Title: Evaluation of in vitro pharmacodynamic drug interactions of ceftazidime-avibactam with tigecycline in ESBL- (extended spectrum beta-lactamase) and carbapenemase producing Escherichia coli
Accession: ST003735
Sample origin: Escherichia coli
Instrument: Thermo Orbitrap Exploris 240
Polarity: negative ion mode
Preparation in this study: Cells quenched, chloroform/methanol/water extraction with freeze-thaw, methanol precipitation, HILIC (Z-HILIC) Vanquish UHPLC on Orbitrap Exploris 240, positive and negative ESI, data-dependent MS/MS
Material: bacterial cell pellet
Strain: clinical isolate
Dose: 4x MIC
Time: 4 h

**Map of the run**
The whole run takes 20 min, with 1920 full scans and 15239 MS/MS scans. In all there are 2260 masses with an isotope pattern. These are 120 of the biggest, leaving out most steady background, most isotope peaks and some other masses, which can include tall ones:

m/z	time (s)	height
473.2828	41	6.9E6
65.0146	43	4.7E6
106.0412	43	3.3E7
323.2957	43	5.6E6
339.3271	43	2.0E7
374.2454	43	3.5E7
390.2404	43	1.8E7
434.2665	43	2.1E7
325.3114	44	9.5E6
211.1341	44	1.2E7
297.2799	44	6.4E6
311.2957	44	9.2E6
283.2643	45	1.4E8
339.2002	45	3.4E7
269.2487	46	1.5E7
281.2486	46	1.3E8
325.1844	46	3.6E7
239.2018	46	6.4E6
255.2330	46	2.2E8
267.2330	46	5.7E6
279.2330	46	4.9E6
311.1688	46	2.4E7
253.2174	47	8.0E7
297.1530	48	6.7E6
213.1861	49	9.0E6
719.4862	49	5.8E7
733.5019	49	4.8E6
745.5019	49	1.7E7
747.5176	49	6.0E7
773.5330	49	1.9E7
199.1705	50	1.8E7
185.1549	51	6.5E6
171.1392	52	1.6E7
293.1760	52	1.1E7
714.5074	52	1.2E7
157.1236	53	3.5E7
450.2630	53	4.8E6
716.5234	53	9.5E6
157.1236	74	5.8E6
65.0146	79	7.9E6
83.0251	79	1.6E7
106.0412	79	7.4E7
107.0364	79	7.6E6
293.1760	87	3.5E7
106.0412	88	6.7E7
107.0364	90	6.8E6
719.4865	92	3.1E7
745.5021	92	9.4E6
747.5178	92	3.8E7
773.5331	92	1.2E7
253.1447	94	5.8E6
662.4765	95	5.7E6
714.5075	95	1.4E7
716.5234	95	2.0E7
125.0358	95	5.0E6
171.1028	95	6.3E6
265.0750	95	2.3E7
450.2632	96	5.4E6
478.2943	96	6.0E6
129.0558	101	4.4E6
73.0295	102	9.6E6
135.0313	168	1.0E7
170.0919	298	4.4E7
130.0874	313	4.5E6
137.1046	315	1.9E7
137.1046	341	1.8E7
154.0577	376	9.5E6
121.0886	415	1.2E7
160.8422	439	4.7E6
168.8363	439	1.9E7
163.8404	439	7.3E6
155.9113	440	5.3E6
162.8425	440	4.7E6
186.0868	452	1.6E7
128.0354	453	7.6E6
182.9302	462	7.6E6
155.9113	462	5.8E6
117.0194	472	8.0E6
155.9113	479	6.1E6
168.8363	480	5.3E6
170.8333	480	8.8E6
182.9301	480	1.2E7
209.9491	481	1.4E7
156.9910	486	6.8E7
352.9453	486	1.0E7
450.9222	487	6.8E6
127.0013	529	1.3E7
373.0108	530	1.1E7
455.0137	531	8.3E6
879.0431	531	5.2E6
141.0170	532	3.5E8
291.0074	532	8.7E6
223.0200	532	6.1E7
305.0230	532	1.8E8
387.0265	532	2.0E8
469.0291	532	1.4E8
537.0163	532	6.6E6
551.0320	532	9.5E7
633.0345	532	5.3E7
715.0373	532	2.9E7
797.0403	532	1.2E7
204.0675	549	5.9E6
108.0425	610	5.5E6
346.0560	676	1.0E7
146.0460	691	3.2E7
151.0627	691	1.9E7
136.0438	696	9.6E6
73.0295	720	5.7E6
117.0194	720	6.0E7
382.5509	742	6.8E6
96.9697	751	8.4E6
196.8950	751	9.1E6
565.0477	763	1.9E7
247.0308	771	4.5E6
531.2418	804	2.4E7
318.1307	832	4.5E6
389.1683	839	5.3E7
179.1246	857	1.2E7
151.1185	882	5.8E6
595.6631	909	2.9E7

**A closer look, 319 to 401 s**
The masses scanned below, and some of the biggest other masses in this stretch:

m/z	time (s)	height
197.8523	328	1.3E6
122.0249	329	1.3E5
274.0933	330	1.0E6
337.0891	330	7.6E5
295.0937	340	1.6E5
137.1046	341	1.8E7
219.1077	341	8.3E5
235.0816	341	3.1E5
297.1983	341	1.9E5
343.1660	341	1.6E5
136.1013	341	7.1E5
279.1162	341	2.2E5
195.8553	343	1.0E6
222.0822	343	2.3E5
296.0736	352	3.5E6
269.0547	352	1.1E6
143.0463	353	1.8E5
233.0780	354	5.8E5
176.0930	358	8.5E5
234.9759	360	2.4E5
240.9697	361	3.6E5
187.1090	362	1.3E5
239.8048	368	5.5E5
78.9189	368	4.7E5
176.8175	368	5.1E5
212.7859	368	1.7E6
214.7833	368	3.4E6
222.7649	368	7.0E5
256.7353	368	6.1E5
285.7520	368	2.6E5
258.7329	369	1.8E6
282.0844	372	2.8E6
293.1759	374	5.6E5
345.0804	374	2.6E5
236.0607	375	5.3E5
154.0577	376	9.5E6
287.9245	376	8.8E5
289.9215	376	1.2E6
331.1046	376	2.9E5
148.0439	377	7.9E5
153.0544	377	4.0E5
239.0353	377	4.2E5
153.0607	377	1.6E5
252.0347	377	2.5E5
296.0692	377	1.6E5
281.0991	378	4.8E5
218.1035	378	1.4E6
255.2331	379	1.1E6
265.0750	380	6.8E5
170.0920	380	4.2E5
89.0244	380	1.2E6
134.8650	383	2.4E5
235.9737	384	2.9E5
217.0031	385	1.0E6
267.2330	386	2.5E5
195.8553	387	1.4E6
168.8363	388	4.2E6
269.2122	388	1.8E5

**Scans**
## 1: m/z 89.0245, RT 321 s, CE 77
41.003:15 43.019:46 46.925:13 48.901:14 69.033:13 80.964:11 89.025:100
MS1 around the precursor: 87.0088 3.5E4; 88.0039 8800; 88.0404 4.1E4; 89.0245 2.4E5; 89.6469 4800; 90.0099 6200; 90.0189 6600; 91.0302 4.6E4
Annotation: Composition C3H5O3-; not identified further. (p = 1.00).
Peak assignments:
- 89.025 C3H5O3- (precursor)
- 43.019 C2H3O-
- 41.003 C2HO-

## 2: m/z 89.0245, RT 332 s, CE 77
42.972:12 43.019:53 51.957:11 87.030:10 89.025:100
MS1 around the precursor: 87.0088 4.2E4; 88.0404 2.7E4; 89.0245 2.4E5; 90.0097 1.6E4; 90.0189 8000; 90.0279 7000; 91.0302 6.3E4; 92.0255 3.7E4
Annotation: Composition C3H5O3-; not identified further. (p = 1.00).
Peak assignments:
- 89.025 C3H5O3- (precursor)
- 43.019 C2H3O-

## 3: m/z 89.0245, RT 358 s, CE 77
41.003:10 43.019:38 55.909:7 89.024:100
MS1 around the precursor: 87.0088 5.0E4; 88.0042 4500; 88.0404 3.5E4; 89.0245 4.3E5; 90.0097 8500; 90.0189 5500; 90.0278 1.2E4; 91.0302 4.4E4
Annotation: Composition C3H5O3-; not identified further. (p = 1.00).
Peak assignments:
- 89.024 C3H5O3- (precursor)
- 43.019 C2H3O-
- 41.003 C2HO-

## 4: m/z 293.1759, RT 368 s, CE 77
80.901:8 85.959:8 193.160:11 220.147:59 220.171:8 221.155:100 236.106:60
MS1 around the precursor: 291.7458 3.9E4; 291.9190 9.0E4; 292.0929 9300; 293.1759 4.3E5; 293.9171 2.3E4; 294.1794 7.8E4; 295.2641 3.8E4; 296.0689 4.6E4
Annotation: Precursor ion composition C17H25O4-; no structure assigned.
Peak assignments:
- 236.106 C13H16O4-•
- 221.155 C14H21O2-
- 220.147 C14H20O2-•
- 193.160 C13H21O-

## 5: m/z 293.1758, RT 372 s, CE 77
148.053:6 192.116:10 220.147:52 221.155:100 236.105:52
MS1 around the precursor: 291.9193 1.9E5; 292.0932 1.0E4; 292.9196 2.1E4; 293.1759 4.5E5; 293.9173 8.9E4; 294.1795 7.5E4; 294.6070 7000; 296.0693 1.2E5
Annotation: Level 4: C17H25O4-.
Peak assignments:
- 236.105 C13H16O4-•
- 221.155 C14H21O2-
- 220.147 C14H20O2-•
- 192.116 C12H16O2-•

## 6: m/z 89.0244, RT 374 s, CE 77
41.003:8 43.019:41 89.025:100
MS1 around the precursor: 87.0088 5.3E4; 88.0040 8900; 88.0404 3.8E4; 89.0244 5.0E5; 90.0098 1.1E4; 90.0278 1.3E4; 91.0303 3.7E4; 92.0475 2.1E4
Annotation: Composition C3H5O3-; not identified further. (p = 1.00).
Peak assignments:
- 89.025 C3H5O3- (precursor)
- 43.019 C2H3O-
- 41.003 C2HO-

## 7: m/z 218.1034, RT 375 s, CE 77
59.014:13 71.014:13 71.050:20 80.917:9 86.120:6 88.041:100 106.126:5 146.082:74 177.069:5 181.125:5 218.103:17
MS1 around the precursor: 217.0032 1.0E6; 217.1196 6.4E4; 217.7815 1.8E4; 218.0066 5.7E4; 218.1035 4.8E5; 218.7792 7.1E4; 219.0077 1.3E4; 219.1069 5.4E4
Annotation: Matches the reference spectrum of pantothenic acid. Formula C9H17NO5, ion [M-H]-, structure CC(C)(CO)C(O)C(=O)NCCC(=O)O. (Organic oxygen compounds > Organooxygen compounds).
Peak assignments:
- 218.103 C9H16NO5- (precursor)
- 146.082 C6H12NO3-
- 88.041 C3H6NO2-
- 71.050 C4H7O-
- 71.014 C3H3O2-
- 59.014 C2H3O2- acetate or sugar cross-ring ion

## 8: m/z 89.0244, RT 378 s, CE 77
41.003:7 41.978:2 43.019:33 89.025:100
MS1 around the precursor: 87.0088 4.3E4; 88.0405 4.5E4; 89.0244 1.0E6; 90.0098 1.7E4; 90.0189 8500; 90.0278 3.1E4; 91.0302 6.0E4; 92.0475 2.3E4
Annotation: Composition C3H5O3-; not identified further. (p = 1.00).
Peak assignments:
- 89.025 C3H5O3- (precursor)
- 43.019 C2H3O-
- 41.003 C2HO-

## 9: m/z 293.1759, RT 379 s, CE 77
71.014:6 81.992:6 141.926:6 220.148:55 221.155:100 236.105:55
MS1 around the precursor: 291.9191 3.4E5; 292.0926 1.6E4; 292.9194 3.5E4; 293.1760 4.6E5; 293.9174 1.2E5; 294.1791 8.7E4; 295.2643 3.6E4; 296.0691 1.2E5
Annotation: Precursor ion composition C17H25O4-; no structure assigned.
Peak assignments:
- 236.105 C13H16O4-•
- 221.155 C14H21O2-
- 220.148 C14H20O2-•
- 71.014 C3H3O2-

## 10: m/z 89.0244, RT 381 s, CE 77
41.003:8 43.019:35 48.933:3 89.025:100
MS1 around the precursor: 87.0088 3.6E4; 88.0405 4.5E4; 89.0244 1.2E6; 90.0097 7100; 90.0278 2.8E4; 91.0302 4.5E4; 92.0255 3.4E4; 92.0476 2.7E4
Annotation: Composition C3H5O3-; not identified further. (p = 1.00).
Peak assignments:
- 89.025 C3H5O3- (precursor)
- 43.019 C2H3O-
- 41.003 C2HO-

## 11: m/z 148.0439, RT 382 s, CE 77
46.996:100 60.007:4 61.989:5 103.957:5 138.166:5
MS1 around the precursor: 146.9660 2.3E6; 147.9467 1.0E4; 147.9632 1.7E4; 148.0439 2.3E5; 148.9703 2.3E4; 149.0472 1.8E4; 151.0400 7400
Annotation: [M-H]- of C5H11NO2S: Methionine, CSCCC(N)C(=O)O. (p = 0.90). Class: Carboxylic acids and derivatives.
Ranked candidates for C5H11NO2S [M-H]-:
- 90% Methionine, CSCCC(N)C(=O)O
- 10% not listed
Peak assignments:
- 46.996 CH3S-

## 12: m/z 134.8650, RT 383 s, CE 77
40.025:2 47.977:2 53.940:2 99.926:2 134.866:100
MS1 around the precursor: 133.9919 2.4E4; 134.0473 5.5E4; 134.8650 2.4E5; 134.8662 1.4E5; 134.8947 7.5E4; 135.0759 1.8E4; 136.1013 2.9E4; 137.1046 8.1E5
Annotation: Likely inorganic or metal-containing ion. (p = 0.65)

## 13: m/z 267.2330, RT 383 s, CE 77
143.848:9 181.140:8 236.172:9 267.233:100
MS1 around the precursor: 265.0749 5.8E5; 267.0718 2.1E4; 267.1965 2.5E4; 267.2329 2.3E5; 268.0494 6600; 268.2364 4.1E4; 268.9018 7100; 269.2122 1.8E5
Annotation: Tentative composition C17H31O2-.

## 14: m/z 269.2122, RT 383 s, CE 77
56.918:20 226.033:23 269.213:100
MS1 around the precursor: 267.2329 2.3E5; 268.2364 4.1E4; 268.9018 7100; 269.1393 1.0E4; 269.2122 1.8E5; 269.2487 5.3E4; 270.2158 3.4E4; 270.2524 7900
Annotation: Tentative composition C16H29O3-. This scan alone may not settle the call.

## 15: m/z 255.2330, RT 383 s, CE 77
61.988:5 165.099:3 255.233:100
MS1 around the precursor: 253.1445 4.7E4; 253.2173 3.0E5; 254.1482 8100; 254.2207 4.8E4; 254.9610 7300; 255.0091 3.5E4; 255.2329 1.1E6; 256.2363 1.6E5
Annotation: Composition C16H31O2-; not identified further. This scan alone may not settle the call.

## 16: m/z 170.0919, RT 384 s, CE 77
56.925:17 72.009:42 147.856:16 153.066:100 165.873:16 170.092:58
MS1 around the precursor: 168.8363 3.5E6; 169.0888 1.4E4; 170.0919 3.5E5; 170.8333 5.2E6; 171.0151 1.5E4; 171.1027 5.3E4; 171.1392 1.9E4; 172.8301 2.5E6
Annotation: Mass differences fit NH3 to 153.066.

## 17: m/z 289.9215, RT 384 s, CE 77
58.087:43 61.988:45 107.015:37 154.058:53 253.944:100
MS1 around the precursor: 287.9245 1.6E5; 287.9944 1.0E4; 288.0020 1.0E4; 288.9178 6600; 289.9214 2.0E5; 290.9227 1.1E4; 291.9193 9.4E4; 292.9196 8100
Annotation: Likely inorganic or metal-containing ion. This scan alone may not settle the call. (p = 0.78)

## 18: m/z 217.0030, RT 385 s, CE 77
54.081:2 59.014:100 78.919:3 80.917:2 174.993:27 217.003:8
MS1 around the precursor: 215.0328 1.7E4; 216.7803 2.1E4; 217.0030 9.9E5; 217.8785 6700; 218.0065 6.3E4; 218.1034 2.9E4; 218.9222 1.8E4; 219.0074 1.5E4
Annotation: Mass differences fit C2H2O to 174.993. Tentative formulas, best first: C4H11O6P2-, score 0.23.

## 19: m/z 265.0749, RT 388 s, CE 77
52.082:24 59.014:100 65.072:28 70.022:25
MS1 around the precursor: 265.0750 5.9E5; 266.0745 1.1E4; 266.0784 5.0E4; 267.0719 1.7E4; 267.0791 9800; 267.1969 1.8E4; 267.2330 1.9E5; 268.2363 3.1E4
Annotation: Ion C10H17O6S-, likely [M-H]- of C10H18O6S; structure open. This scan alone may not settle the call. (p = 0.73).
Peak assignments:
- 59.014 C2H3O2-

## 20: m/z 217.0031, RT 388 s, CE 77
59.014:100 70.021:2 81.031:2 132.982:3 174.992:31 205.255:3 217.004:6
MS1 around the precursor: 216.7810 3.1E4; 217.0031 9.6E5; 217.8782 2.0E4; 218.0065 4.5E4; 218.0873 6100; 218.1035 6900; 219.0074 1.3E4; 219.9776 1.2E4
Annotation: Mass differences fit C2H2O to 174.992.

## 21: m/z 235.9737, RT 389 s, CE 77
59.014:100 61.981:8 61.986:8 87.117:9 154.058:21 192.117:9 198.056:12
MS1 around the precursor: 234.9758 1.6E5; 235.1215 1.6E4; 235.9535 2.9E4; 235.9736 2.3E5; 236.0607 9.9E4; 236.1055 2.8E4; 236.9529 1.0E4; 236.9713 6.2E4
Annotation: Not annotated.

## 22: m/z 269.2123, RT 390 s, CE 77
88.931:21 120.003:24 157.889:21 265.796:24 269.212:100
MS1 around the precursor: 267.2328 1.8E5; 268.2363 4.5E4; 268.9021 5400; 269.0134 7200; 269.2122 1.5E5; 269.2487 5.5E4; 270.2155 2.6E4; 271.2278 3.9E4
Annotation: Tentative composition C16H29O3-.

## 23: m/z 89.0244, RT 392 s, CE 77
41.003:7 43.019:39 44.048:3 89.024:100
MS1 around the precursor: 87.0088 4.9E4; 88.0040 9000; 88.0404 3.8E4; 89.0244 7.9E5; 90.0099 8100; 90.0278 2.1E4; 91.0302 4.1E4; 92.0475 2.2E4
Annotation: Composition C3H5O3-; not identified further. (p = 1.00).
Peak assignments:
- 89.024 C3H5O3- (precursor)
- 43.019 C2H3O-
- 41.003 C2HO-

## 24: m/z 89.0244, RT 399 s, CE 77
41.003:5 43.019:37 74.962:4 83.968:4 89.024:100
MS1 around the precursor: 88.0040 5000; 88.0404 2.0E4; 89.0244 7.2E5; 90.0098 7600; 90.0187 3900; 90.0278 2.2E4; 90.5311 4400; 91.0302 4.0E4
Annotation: Composition C3H5O3-; not identified further. (p = 1.00).
Peak assignments:
- 89.024 C3H5O3- (precursor)
- 43.019 C2H3O-
- 41.003 C2HO-

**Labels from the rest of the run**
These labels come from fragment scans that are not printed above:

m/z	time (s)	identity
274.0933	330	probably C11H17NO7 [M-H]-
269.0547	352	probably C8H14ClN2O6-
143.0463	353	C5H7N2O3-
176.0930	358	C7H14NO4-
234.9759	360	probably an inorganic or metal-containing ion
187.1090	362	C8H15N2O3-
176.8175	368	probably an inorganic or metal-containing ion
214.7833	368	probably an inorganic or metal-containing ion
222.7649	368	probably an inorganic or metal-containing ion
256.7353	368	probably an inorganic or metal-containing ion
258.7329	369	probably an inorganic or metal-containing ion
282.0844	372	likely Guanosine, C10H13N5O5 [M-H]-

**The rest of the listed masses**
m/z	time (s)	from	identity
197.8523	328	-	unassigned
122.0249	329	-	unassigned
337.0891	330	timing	probably [M+NO3]- of the molecule that gives 274.0933 (C11H17NO7)
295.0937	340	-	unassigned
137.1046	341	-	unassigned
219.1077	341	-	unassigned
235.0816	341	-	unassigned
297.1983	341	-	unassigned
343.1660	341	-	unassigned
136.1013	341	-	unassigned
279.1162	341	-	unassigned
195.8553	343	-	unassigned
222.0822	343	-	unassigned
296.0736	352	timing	probably [M+NO3]- of the molecule that gives 269.0547 (C8H14N2O6)
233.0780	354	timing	probably [M-H]- of the molecule that gives 269.0547 (C8H14N2O6)
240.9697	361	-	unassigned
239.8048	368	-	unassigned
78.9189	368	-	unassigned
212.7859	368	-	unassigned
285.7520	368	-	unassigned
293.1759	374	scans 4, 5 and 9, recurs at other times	C17H25O4- (perhaps background, or a peak's tail)
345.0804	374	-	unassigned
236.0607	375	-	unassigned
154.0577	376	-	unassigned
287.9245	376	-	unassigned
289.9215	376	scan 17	probably an inorganic or metal-containing ion
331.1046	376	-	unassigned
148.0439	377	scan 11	Methionine, C5H11NO2S [M-H]-
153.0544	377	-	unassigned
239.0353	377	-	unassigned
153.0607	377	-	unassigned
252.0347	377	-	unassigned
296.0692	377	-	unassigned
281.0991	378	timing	probably [M+NO3]- of the molecule that gives 218.1035 (putatively pantothenic acid)
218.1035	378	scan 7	putatively pantothenic acid, C9H17NO5 [M-H]-
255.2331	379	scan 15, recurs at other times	probably C16H31O2- (perhaps background, or a peak's tail)
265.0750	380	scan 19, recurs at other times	probably C10H18O6S [M-H]- (perhaps background, or a peak's tail)
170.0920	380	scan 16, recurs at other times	unassigned (perhaps background, or a peak's tail)
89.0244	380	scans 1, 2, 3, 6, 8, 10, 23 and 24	C3H5O3-
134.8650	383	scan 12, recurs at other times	probably an inorganic or metal-containing ion (perhaps background, or a peak's tail)
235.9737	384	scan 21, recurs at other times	unassigned (perhaps background, or a peak's tail)
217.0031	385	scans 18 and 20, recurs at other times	unassigned (perhaps background, or a peak's tail)
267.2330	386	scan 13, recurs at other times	tentatively C17H31O2- (perhaps background, or a peak's tail)
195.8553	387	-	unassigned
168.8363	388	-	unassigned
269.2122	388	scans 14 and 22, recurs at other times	tentatively C16H29O3- (perhaps background, or a peak's tail)

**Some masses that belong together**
- At 330 s, 2 masses probably come from one molecule, C11H17NO7: 274.0933 [M-H]- and 337.0891 [M+NO3]-.
- At 352 s, 3 masses probably come from one molecule, C8H14N2O6: 269.0547 [M+Cl]-, 233.0780 [M-H]- and 296.0736 [M+NO3]-.
- At 378 s, 2 masses probably come from one molecule, putatively pantothenic acid (C9H17NO5): 218.1035 [M-H]- and 281.0991 [M+NO3]-.